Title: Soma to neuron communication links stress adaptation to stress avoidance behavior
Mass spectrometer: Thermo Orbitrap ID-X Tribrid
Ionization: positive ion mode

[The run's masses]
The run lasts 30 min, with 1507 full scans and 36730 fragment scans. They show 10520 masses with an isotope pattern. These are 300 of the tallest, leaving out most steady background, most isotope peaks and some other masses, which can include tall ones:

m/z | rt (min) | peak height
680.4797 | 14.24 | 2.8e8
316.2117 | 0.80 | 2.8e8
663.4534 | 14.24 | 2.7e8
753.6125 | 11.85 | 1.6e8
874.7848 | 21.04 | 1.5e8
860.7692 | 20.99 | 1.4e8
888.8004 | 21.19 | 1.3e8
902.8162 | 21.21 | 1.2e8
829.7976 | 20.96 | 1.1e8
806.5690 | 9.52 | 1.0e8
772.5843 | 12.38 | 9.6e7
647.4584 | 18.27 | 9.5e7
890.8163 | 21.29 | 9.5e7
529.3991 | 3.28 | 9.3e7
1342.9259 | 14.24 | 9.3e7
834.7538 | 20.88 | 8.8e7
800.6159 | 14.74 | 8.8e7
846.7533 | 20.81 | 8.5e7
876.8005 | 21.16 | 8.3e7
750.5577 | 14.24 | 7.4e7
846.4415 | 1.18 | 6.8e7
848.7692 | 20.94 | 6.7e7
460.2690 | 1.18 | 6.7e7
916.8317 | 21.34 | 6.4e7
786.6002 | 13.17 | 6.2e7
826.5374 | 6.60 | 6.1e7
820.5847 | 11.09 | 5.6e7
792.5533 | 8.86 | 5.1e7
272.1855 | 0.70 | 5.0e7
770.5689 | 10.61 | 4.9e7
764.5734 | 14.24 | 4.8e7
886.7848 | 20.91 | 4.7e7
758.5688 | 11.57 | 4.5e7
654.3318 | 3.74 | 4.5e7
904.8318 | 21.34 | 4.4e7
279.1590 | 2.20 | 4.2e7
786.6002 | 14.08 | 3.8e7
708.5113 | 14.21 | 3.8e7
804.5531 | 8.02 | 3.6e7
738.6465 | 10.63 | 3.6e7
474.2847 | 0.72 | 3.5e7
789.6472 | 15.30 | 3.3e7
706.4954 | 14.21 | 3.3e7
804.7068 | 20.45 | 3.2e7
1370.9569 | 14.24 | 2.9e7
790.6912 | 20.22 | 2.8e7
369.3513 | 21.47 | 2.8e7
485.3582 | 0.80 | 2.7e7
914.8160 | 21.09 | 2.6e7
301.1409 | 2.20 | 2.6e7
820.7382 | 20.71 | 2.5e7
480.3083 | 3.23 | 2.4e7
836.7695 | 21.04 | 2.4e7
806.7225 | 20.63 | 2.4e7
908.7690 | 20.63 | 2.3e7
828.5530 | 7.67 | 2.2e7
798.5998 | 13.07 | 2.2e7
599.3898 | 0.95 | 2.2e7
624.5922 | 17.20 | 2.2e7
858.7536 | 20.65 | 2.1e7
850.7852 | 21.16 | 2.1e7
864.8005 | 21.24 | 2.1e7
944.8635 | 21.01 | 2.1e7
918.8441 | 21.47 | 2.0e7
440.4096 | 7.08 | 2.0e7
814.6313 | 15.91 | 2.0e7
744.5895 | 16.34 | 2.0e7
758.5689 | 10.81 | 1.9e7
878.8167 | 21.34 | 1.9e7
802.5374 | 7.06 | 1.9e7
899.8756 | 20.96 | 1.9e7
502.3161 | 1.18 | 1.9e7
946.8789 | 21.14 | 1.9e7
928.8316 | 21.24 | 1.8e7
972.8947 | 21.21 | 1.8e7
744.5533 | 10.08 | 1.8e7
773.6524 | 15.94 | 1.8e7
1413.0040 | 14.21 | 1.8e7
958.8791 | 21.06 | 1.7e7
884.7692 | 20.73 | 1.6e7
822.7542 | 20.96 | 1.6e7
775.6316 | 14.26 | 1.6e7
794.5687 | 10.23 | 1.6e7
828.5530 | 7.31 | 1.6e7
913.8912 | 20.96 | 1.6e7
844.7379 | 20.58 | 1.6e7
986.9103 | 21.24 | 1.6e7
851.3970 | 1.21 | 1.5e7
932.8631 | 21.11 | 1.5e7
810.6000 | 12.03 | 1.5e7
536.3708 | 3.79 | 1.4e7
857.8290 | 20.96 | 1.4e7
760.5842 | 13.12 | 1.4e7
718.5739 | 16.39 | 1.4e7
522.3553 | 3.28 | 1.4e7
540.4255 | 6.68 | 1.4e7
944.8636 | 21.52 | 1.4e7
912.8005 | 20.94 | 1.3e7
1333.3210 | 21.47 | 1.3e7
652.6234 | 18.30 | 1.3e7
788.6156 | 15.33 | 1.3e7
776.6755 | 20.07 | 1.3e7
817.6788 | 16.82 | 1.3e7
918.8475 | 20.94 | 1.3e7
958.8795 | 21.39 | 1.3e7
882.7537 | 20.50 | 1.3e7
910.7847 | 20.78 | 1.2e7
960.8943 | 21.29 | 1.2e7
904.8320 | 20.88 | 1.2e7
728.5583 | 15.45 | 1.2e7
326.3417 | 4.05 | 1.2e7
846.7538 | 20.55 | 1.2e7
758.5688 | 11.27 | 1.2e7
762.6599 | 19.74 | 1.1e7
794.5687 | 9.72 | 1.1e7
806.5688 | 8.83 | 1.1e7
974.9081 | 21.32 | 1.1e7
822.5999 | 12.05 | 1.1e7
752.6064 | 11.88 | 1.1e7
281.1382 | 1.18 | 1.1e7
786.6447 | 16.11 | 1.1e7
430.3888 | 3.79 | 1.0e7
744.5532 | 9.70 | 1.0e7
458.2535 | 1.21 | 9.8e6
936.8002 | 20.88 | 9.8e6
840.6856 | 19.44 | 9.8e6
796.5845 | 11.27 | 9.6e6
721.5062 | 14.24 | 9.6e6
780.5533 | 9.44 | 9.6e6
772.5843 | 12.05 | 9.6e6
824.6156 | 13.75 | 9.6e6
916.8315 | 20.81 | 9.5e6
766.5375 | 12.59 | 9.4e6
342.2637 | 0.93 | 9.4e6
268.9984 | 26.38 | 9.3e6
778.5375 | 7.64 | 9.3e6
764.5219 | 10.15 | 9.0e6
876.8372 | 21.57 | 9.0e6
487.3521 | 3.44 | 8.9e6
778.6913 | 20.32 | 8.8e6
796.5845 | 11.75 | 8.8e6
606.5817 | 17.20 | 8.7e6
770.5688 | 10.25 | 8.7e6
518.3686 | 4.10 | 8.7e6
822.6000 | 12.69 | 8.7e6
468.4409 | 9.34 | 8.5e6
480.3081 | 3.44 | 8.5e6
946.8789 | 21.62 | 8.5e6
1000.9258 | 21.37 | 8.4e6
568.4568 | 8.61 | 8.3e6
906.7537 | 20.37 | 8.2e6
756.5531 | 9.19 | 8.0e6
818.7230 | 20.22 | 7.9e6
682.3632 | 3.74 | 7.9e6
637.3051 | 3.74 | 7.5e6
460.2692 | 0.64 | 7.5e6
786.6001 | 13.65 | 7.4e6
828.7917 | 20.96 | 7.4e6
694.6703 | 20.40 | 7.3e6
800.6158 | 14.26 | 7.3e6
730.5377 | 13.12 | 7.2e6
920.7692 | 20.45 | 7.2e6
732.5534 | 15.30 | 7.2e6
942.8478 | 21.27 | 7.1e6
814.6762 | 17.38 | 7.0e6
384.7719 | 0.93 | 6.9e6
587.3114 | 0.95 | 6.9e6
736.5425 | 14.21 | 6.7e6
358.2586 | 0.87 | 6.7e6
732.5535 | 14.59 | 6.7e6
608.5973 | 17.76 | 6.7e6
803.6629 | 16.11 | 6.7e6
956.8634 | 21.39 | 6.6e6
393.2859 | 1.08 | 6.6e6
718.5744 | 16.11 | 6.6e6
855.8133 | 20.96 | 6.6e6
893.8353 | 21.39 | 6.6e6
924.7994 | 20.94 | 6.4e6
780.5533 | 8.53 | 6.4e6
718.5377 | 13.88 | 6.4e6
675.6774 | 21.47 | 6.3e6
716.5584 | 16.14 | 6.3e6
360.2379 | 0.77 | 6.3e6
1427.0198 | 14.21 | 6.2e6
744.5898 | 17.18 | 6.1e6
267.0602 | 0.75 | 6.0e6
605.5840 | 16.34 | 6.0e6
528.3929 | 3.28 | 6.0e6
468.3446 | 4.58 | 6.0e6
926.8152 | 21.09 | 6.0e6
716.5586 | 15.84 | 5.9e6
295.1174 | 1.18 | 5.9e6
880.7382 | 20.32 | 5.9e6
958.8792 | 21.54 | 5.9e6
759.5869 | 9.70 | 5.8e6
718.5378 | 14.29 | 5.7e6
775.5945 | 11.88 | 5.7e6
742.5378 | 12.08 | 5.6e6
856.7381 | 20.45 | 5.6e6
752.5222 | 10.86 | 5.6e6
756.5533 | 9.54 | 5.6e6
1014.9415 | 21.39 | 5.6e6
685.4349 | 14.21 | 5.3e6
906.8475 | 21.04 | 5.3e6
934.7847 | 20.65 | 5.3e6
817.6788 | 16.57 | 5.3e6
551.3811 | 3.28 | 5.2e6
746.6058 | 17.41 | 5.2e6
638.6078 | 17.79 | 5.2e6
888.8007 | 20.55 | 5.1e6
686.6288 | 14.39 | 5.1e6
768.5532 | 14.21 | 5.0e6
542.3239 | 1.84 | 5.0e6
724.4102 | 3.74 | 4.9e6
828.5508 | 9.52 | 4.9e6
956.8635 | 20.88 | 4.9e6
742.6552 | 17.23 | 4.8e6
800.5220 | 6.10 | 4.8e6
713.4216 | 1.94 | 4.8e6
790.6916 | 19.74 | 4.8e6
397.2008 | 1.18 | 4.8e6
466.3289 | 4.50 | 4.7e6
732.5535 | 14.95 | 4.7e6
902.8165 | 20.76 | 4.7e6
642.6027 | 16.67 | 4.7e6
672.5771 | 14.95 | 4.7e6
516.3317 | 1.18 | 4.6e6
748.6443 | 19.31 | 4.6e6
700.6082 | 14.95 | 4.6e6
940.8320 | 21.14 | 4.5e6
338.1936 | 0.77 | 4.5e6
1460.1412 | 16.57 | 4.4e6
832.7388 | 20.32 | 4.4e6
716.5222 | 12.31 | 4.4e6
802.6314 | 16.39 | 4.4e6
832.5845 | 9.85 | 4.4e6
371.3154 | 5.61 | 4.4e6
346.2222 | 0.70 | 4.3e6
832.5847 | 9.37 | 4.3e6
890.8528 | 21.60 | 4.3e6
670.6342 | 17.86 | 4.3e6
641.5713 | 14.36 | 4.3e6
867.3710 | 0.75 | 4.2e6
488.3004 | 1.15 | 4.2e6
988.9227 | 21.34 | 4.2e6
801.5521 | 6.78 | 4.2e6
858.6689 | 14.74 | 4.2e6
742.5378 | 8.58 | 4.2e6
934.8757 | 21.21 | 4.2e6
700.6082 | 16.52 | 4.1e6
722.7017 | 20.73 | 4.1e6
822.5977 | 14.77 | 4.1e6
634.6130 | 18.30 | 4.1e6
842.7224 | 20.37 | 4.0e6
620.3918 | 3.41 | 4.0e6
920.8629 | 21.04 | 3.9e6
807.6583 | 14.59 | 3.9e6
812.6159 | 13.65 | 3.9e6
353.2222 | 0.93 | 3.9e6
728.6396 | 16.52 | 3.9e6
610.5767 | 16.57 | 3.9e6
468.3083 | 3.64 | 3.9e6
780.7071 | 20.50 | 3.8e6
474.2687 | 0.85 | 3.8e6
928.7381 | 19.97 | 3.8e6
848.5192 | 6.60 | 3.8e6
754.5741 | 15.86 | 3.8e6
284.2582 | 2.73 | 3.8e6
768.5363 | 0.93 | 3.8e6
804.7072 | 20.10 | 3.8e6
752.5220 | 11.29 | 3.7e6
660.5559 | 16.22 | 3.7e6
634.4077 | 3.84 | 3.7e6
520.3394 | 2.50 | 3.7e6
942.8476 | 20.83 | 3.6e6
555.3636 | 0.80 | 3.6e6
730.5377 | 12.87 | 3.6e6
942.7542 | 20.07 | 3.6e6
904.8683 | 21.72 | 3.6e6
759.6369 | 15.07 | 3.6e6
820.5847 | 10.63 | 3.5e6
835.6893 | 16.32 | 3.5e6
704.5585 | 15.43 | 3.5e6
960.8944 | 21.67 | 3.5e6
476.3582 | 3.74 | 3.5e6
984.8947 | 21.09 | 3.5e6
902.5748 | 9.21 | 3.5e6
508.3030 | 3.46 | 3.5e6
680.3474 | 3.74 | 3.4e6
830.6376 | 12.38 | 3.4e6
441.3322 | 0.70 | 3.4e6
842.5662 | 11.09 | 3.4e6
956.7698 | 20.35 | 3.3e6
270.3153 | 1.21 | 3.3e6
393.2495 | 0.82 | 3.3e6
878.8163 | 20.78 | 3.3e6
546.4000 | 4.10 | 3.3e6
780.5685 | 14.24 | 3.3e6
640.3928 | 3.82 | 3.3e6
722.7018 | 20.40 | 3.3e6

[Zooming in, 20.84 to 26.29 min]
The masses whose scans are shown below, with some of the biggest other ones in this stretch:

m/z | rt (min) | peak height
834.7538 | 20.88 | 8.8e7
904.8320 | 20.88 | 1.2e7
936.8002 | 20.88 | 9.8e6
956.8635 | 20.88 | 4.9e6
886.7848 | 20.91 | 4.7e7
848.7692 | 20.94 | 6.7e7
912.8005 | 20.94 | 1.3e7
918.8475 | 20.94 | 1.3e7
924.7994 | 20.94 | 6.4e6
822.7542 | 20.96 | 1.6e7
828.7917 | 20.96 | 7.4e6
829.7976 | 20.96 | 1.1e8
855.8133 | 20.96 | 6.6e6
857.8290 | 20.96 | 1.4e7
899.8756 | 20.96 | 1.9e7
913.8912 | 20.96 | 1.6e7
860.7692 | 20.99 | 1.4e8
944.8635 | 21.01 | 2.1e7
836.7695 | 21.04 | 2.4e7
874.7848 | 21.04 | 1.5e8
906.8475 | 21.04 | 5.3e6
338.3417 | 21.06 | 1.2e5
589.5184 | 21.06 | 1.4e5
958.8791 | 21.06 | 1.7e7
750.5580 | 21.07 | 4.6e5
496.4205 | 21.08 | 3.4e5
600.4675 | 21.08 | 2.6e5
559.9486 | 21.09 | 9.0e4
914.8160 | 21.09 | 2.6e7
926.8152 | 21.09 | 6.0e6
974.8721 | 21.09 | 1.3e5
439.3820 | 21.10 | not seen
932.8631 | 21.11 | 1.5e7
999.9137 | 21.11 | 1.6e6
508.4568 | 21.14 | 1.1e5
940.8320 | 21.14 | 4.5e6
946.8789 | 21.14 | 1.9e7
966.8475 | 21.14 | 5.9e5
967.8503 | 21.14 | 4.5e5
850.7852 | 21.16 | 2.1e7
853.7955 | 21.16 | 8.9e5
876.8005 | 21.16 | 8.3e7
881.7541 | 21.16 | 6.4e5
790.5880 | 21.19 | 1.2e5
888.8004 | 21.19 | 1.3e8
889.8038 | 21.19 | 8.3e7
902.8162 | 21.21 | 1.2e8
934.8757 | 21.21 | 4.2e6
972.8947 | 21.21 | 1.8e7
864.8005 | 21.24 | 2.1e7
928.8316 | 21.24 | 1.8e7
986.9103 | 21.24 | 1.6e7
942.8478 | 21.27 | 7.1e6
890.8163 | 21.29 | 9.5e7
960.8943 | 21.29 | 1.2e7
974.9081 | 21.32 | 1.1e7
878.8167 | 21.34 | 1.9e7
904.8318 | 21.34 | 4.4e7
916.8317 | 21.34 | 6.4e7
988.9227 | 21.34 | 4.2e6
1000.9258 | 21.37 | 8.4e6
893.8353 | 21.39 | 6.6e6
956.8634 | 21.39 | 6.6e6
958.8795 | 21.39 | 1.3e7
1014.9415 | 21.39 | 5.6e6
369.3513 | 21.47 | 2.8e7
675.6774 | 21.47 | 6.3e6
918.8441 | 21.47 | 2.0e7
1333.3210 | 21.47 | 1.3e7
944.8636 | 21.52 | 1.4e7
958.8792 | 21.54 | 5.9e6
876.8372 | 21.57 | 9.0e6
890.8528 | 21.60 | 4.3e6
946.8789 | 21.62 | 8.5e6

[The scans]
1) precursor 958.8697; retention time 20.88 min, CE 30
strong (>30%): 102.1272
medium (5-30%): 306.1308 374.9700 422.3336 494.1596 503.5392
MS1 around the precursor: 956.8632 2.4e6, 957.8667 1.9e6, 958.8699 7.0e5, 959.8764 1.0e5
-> Ion formula probably C61H114NO6+. What was isolated is the M+2 isotope of that ion. (p = 0.76)

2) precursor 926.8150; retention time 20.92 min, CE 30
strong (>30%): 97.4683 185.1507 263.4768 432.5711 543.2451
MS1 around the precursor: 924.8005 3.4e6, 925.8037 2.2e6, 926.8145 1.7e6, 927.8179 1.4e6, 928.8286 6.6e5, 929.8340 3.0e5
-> Ion formula probably C59H108NO6+. A better scan would help confirm this. Much of the strong signal is not assigned to this ion.

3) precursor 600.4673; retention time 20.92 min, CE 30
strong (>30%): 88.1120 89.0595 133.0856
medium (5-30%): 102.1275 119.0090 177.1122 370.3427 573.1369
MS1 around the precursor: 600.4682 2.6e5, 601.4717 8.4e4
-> Ion formula C30H66NO10+; adduct and structure open. (p = 0.90). Likely class: Organooxygen compounds.
Annotated peaks: m/z 177.1122 C8H17O4+ | m/z 133.0856 C6H13O3+ | m/z 89.0595 C4H9O2+

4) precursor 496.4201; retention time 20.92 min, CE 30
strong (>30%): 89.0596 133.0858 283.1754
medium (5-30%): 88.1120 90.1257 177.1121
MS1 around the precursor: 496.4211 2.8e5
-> Ion formula C26H58NO7+; adduct and structure open. (p = 0.92).
Annotated peaks: m/z 283.1754 C12H27O7+

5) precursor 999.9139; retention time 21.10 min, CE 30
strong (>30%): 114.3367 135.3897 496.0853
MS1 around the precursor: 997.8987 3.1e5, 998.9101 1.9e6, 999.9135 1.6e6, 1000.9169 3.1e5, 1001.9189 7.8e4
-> Ion formula probably C64H120NO6+. What was isolated is the M+1 isotope of that ion.

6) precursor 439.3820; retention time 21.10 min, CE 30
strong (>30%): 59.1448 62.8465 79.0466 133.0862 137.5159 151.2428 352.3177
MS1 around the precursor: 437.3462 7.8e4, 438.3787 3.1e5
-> Ion formula probably C23H52NO6+. What was isolated is the M+1 isotope of that ion.

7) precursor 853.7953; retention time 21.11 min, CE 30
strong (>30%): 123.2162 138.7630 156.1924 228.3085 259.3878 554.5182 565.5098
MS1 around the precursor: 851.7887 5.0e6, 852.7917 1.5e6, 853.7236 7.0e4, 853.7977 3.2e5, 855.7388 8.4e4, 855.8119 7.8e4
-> Ion formula probably C52H105N2O6+. This ion alone may not settle the call. Much of the strong signal is not assigned to this ion.

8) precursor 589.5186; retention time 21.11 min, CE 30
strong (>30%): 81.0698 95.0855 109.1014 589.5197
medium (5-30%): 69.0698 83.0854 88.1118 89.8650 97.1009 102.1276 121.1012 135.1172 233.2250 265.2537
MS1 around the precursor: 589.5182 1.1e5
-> C38H69O4+; most likely C38H70O5 as [M+H-H2O]+. No structure assigned. (p = 0.85).
Annotated peaks: m/z 589.5197 precursor | m/z 233.2250 C17H29+ | m/z 135.1172 C10H15+ | m/z 121.1012 C9H13+ | m/z 109.1014 C8H13+ | m/z 97.1009 C7H13+ | m/z 95.0855 C7H11+ | m/z 83.0854 C6H11+ | m/z 81.0698 C6H9+ | m/z 69.0698 C5H9+

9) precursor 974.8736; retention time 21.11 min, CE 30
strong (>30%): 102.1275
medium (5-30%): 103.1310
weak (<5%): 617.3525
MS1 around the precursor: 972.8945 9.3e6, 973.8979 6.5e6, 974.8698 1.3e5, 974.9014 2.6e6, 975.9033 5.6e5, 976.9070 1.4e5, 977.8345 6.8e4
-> Ion formula probably C61H116NO7+. This ion alone may not settle the call. (p = 0.52) The spectrum may be mixed.
Annotated peaks: m/z 102.1275 C6H16N+

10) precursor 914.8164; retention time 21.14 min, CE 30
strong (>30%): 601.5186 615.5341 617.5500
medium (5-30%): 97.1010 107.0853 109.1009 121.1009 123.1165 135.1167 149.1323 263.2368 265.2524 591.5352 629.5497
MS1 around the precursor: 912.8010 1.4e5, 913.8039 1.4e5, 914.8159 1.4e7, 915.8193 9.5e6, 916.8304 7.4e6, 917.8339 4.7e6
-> [M+NH4]+ of TG 55:4, C58H104O6 (rule-based lipid annotation).
Annotated peaks: m/z 629.5497 C41H73O4+ | m/z 617.5500 C40H73O4+ | m/z 615.5341 C40H71O4+ | m/z 601.5186 C39H69O4+ | m/z 591.5352 C38H71O4+ | m/z 265.2524 C18H33O+ | m/z 263.2368 C18H31O+ | m/z 149.1323 C11H17+ | m/z 135.1167 C10H15+ | m/z 123.1165 C9H15+ | m/z 121.1009 C9H13+ | m/z 109.1009 C8H13+ | m/z 107.0853 C8H11+ | m/z 97.1010 C7H13+

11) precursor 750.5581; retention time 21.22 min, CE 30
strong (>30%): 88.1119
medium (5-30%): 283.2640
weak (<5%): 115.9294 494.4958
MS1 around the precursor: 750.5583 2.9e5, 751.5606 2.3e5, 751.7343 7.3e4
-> Low-mass fragments fit 88.1119 C5H14N+. Ranked ion formulas (unconfirmed): C47H77NO4P+ 0.14.

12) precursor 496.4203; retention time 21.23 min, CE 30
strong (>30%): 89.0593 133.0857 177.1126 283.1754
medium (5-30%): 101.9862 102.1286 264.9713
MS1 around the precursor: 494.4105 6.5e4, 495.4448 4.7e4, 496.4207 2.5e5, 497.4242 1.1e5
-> C26H58NO7+; most likely C26H54O7 as [M+NH4]+. No structure assigned. (p = 0.89).
Annotated peaks: m/z 283.1754 C12H27O7+

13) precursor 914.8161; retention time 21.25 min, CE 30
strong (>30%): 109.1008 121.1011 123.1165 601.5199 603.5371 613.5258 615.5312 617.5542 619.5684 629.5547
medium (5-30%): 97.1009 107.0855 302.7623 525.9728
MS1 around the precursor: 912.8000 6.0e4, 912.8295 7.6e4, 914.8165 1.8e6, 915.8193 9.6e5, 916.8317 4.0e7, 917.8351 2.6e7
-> Ion formula C58H108NO6+; adduct and structure open.

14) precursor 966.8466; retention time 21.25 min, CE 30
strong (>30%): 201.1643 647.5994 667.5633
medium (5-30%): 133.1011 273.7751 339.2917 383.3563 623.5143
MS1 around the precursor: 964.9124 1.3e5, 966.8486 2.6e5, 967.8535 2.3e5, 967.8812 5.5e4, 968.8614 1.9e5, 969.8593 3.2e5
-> Ion formula C62H112NO6+; adduct and structure open. (p = 0.94). Likely class: Glycerolipids.
Annotated peaks: m/z 667.5633 C44H75O4+ | m/z 647.5994 C45H77NO+• | m/z 339.2917 C24H37N+• | m/z 201.1643 C15H21+ | m/z 133.1011 C10H13+

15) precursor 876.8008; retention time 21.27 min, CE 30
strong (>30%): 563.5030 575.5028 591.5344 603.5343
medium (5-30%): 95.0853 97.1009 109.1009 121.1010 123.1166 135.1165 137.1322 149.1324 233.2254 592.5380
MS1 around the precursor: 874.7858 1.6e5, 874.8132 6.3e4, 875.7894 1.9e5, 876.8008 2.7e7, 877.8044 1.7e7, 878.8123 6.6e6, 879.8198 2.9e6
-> triacylglycerol; TG 52:2; C55H102O6; [M+NH4]+. Only the total of carbons and double bonds is known.
Annotated peaks: m/z 603.5343 C39H71O4+ | m/z 591.5344 C38H71O4+ | m/z 575.5028 C37H67O4+ | m/z 563.5030 C36H67O4+ | m/z 233.2254 C17H29+ | m/z 149.1324 C11H17+ | m/z 137.1322 C10H17+ | m/z 135.1165 C10H15+ | m/z 123.1166 C9H15+ | m/z 121.1010 C9H13+ | m/z 109.1009 C8H13+ | m/z 97.1009 C7H13+ | m/z 95.0853 C7H11+

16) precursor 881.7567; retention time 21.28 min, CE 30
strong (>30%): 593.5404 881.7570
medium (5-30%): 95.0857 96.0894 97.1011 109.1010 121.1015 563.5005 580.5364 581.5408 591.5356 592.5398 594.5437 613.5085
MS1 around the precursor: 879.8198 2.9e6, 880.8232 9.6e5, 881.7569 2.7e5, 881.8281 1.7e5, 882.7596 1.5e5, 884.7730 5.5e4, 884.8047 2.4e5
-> Appears at about the same time as scan 15, and together they fit one molecule, C55H102O6, as [M+NH4]+ there and [M+Na]+ here. The ion is then C55H102NaO6+.

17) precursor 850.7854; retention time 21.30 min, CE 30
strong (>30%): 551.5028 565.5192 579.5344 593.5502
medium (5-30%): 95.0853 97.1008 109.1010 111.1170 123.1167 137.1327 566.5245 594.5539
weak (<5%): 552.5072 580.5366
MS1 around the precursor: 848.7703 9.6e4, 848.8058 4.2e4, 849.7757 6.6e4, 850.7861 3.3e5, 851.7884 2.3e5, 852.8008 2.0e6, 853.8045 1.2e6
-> C53H104NO6+; most likely C53H100O6 as [M+NH4]+. No structure assigned. (p = 0.96). Likely class: Glycerolipids.
Annotated peaks: m/z 593.5502 C38H73O4+ | m/z 579.5344 C37H71O4+ | m/z 565.5192 C36H69O4+ | m/z 551.5028 C35H67O4+ | m/z 137.1327 C10H17+ | m/z 123.1167 C9H15+ | m/z 111.1170 C8H15+ | m/z 109.1010 C8H13+ | m/z 97.1008 C7H13+ | m/z 95.0853 C7H11+

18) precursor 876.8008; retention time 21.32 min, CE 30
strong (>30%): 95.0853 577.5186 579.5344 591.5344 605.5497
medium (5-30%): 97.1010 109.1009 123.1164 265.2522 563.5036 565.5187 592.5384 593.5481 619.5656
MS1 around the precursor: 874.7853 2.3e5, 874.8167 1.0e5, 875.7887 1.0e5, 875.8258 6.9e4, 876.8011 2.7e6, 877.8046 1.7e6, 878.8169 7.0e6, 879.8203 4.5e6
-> Ion formula probably C55H106NO6+.
Annotated peaks: m/z 619.5656 C40H75O4+ | m/z 605.5497 C39H73O4+ | m/z 593.5481 C38H73O4+ | m/z 591.5344 C38H71O4+ | m/z 579.5344 C37H71O4+ | m/z 577.5186 C37H69O4+ | m/z 565.5187 C36H69O4+ | m/z 563.5036 C36H67O4+ | m/z 265.2522 C18H33O+ | m/z 123.1164 C9H15+ | m/z 109.1009 C8H13+ | m/z 97.1010 C7H13+ | m/z 95.0853 C7H11+

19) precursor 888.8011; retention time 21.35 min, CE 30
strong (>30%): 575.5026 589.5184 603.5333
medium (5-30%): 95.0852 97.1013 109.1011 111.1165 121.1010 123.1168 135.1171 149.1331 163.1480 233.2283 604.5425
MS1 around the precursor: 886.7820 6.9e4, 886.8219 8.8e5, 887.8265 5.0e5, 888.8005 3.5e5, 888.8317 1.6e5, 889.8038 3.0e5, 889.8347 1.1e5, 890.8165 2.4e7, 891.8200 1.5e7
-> [M+NH4]+ of TG 53:3, C56H102O6 (rule-based lipid annotation).
Annotated peaks: m/z 604.5425 C39H72O4+• | m/z 603.5333 C39H71O4+ | m/z 589.5184 C38H69O4+ | m/z 575.5026 C37H67O4+ | m/z 163.1480 C12H19+ | m/z 149.1331 C11H17+ | m/z 135.1171 C10H15+ | m/z 123.1168 C9H15+ | m/z 121.1010 C9H13+ | m/z 111.1165 C8H15+ | m/z 109.1011 C8H13+ | m/z 97.1013 C7H13+ | m/z 95.0852 C7H11+

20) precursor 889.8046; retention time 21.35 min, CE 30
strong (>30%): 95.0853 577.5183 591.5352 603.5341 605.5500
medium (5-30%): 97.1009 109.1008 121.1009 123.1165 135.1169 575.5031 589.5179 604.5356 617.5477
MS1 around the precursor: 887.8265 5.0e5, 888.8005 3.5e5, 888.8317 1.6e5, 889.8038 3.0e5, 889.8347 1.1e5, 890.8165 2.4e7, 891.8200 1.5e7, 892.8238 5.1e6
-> Ion formula probably C56H106NO6+.

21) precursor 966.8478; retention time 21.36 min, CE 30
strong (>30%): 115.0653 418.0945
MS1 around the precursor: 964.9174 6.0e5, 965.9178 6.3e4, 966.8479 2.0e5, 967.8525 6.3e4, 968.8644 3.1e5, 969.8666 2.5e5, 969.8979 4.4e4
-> Ion formula probably C62H112NO6+. A better scan would help confirm this. Much of the strong signal is not assigned to this ion.

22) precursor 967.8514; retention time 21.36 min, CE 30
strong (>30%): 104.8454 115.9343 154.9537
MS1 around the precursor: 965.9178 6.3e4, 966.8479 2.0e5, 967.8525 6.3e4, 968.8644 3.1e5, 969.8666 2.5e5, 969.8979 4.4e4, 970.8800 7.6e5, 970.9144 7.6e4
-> Ion formula probably C62H112NO6+. What was isolated is the M+1 isotope of that ion.

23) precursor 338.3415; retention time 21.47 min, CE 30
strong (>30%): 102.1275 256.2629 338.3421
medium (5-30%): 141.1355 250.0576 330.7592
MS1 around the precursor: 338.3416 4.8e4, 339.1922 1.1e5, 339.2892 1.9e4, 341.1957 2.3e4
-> Ion formula C22H44NO+; adduct and structure open. (p = 0.94).
Annotated peaks: m/z 338.3421 precursor | m/z 256.2629 C16H34NO+ (C6H10 lost) | m/z 102.1275 C6H16N+
Structure candidates for C22H43NO [M+H]+, most likely first: N-cyclohexylhexadecanamide, CCCCCCCCCCCCCCCC(=O)NC1CCCCC1 0.09 | none of these 0.91

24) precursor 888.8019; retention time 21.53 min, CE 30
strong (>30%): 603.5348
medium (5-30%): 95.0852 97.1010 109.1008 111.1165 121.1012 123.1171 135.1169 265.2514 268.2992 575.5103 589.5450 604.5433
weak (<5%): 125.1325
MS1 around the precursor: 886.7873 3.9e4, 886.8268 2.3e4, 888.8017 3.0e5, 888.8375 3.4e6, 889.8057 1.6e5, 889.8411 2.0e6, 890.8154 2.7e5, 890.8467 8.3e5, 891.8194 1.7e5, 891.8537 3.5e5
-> C56H106NO6+; most likely C56H102O6 as [M+NH4]+. No structure assigned. (p = 0.94). Likely class: Glycerolipids.
Annotated peaks: m/z 603.5348 C39H71O4+ | m/z 268.2992 C18H38N+ | m/z 265.2514 C18H33O+ | m/z 135.1169 C10H15+ | m/z 125.1325 C9H17+ | m/z 123.1171 C9H15+ | m/z 121.1012 C9H13+ | m/z 111.1165 C8H15+ | m/z 109.1008 C8H13+ | m/z 97.1010 C7H13+ | m/z 95.0852 C7H11+

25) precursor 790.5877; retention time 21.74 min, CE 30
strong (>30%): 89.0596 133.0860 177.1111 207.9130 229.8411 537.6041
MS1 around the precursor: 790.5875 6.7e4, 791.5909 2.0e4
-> Ion formula probably C39H84NO14+. The call may need more than this one scan. (p = 0.74).
Annotated peaks: m/z 177.1111 C8H17O4+ | m/z 133.0860 C6H13O3+ | m/z 89.0596 C4H9O2+
Structure candidates for C39H80O14 [M+NH4]+, most likely first: CCCCCCCCCCCCCOCCOCCOCCOCCOCCOCCOCCOCCOCCOCCOCCOCCOCCO 0.17 | CC(C)CCCCCCCCCCOCCOCCOCCOCCOCCOCCOCCOCCOCCOCCOCCOCCOCCO 0.03 | none of these 0.80

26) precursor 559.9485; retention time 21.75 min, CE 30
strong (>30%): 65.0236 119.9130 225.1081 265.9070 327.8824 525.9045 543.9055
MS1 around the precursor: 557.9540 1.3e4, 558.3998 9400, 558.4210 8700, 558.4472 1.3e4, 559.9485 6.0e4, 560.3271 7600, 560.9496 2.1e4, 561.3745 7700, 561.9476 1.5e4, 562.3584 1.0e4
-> Likely inorganic or metal-containing ion. (p = 0.65)

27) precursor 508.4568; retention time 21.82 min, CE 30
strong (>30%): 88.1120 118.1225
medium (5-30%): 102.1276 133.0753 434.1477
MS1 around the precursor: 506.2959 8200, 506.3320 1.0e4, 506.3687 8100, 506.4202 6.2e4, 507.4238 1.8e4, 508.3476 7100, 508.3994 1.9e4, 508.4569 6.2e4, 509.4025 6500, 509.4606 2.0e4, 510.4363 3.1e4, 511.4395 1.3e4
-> Low-mass fragments fit 133.0753 C8H9N2+, 118.1225 C6H16NO+, 102.1276 C6H16N+, 88.1120 C5H14N+.

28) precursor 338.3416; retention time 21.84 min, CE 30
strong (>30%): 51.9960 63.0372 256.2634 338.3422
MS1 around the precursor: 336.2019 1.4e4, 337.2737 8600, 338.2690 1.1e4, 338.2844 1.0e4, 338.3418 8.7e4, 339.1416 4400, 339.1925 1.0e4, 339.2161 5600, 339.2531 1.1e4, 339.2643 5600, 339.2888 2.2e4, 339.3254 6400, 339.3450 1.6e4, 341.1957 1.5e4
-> Ion formula probably C22H44NO+.

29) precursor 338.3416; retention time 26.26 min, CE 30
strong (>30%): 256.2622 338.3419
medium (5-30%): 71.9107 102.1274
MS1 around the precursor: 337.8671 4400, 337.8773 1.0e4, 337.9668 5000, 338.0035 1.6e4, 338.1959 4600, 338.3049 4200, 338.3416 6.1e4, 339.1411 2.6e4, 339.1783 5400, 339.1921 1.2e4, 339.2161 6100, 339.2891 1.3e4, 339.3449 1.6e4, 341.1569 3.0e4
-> Ion formula C22H44NO+; adduct and structure open. (p = 0.92).
Annotated peaks: m/z 338.3419 precursor | m/z 256.2622 C16H34NO+ (C6H10 lost) | m/z 102.1274 C6H16N+
Structure candidates for C22H43NO [M+H]+, most likely first: N-cyclohexylhexadecanamide, CCCCCCCCCCCCCCCC(=O)NC1CCCCC1 0.18 | none of these 0.82

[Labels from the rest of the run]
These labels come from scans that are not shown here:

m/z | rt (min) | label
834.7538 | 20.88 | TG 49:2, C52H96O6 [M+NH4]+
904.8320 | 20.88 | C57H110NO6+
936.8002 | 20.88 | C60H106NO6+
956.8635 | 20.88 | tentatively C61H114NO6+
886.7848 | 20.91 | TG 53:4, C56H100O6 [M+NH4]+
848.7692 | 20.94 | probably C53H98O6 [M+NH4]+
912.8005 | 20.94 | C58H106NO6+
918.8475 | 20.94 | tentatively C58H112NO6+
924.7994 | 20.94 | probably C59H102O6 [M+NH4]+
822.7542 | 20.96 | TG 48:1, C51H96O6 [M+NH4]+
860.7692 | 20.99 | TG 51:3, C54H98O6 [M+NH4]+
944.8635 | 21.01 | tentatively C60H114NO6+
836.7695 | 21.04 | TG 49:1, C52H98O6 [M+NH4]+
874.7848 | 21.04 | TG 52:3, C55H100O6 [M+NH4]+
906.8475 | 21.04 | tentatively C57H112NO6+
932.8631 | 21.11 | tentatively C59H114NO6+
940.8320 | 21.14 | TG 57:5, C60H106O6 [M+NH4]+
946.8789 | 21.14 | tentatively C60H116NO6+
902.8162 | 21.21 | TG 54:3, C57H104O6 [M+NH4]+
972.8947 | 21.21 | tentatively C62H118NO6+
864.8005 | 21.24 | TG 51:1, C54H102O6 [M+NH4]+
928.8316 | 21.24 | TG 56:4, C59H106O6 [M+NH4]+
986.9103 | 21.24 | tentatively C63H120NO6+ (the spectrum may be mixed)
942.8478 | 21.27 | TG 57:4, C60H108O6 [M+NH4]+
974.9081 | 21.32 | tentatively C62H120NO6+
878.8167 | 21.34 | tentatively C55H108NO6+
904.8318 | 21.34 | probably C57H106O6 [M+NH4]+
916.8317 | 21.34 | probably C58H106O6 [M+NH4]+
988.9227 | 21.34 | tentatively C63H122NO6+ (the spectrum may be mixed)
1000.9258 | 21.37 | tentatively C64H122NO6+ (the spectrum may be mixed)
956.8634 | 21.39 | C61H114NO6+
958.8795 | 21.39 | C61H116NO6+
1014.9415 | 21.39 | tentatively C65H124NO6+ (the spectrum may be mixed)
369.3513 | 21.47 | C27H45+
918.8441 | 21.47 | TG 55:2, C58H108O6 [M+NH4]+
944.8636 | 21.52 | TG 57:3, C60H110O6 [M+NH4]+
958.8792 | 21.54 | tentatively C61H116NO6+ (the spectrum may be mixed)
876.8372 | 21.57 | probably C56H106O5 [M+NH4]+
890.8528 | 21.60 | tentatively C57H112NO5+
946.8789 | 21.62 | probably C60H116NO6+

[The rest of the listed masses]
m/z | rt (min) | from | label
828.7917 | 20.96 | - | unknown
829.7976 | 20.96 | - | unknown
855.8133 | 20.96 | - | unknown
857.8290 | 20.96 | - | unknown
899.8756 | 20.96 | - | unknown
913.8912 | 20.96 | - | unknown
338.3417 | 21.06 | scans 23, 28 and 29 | C22H44NO+
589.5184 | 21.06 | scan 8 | probably C38H70O5 [M+H-H2O]+
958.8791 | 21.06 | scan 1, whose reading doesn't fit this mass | unknown
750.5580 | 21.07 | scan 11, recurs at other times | unknown (perhaps background, or a peak's tail)
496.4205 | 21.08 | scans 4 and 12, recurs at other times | probably C26H54O7 [M+NH4]+ (perhaps background, or a peak's tail)
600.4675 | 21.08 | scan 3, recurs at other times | C30H66NO10+ (perhaps background, or a peak's tail)
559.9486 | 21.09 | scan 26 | probably an inorganic or metal-containing ion
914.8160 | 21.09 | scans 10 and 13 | TG 55:4, C58H104O6 [M+NH4]+
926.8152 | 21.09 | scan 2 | tentatively C59H108NO6+ (the spectrum may be mixed)
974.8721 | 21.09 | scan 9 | tentatively C61H116NO7+ (the spectrum may be mixed)
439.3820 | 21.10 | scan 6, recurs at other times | perhaps an isotope peak of C23H52NO6+ (not in the survey scan, so doubtful) (perhaps background, or a peak's tail)
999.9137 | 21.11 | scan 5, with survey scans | probably an isotope peak of 998.9103
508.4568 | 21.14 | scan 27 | unknown
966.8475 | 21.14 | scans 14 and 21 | C62H112NO6+
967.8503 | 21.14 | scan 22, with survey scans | probably an isotope peak of 966.8475
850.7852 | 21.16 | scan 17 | probably C53H100O6 [M+NH4]+
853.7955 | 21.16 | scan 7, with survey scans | probably an isotope peak of 850.7852, and not the ion that its scan alone suggests
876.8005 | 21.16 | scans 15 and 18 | TG 52:2, C55H102O6 [M+NH4]+
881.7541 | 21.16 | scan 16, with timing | probably [M+Na]+ of the molecule that gives 876.8005 (TG 52:2)
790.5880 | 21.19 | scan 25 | tentatively C39H84NO14+
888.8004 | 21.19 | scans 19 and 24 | TG 53:3, C56H102O6 [M+NH4]+
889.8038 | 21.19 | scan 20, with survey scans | probably an isotope peak of 888.8004
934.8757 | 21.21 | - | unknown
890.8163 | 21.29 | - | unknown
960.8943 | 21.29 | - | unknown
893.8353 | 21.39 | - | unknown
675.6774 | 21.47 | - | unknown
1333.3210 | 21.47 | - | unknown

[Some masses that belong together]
- At 21.16 min, 2 masses probably come from one molecule, TG 52:2 (C55H102O6): 876.8005 [M+NH4]+ and 881.7541 [M+Na]+.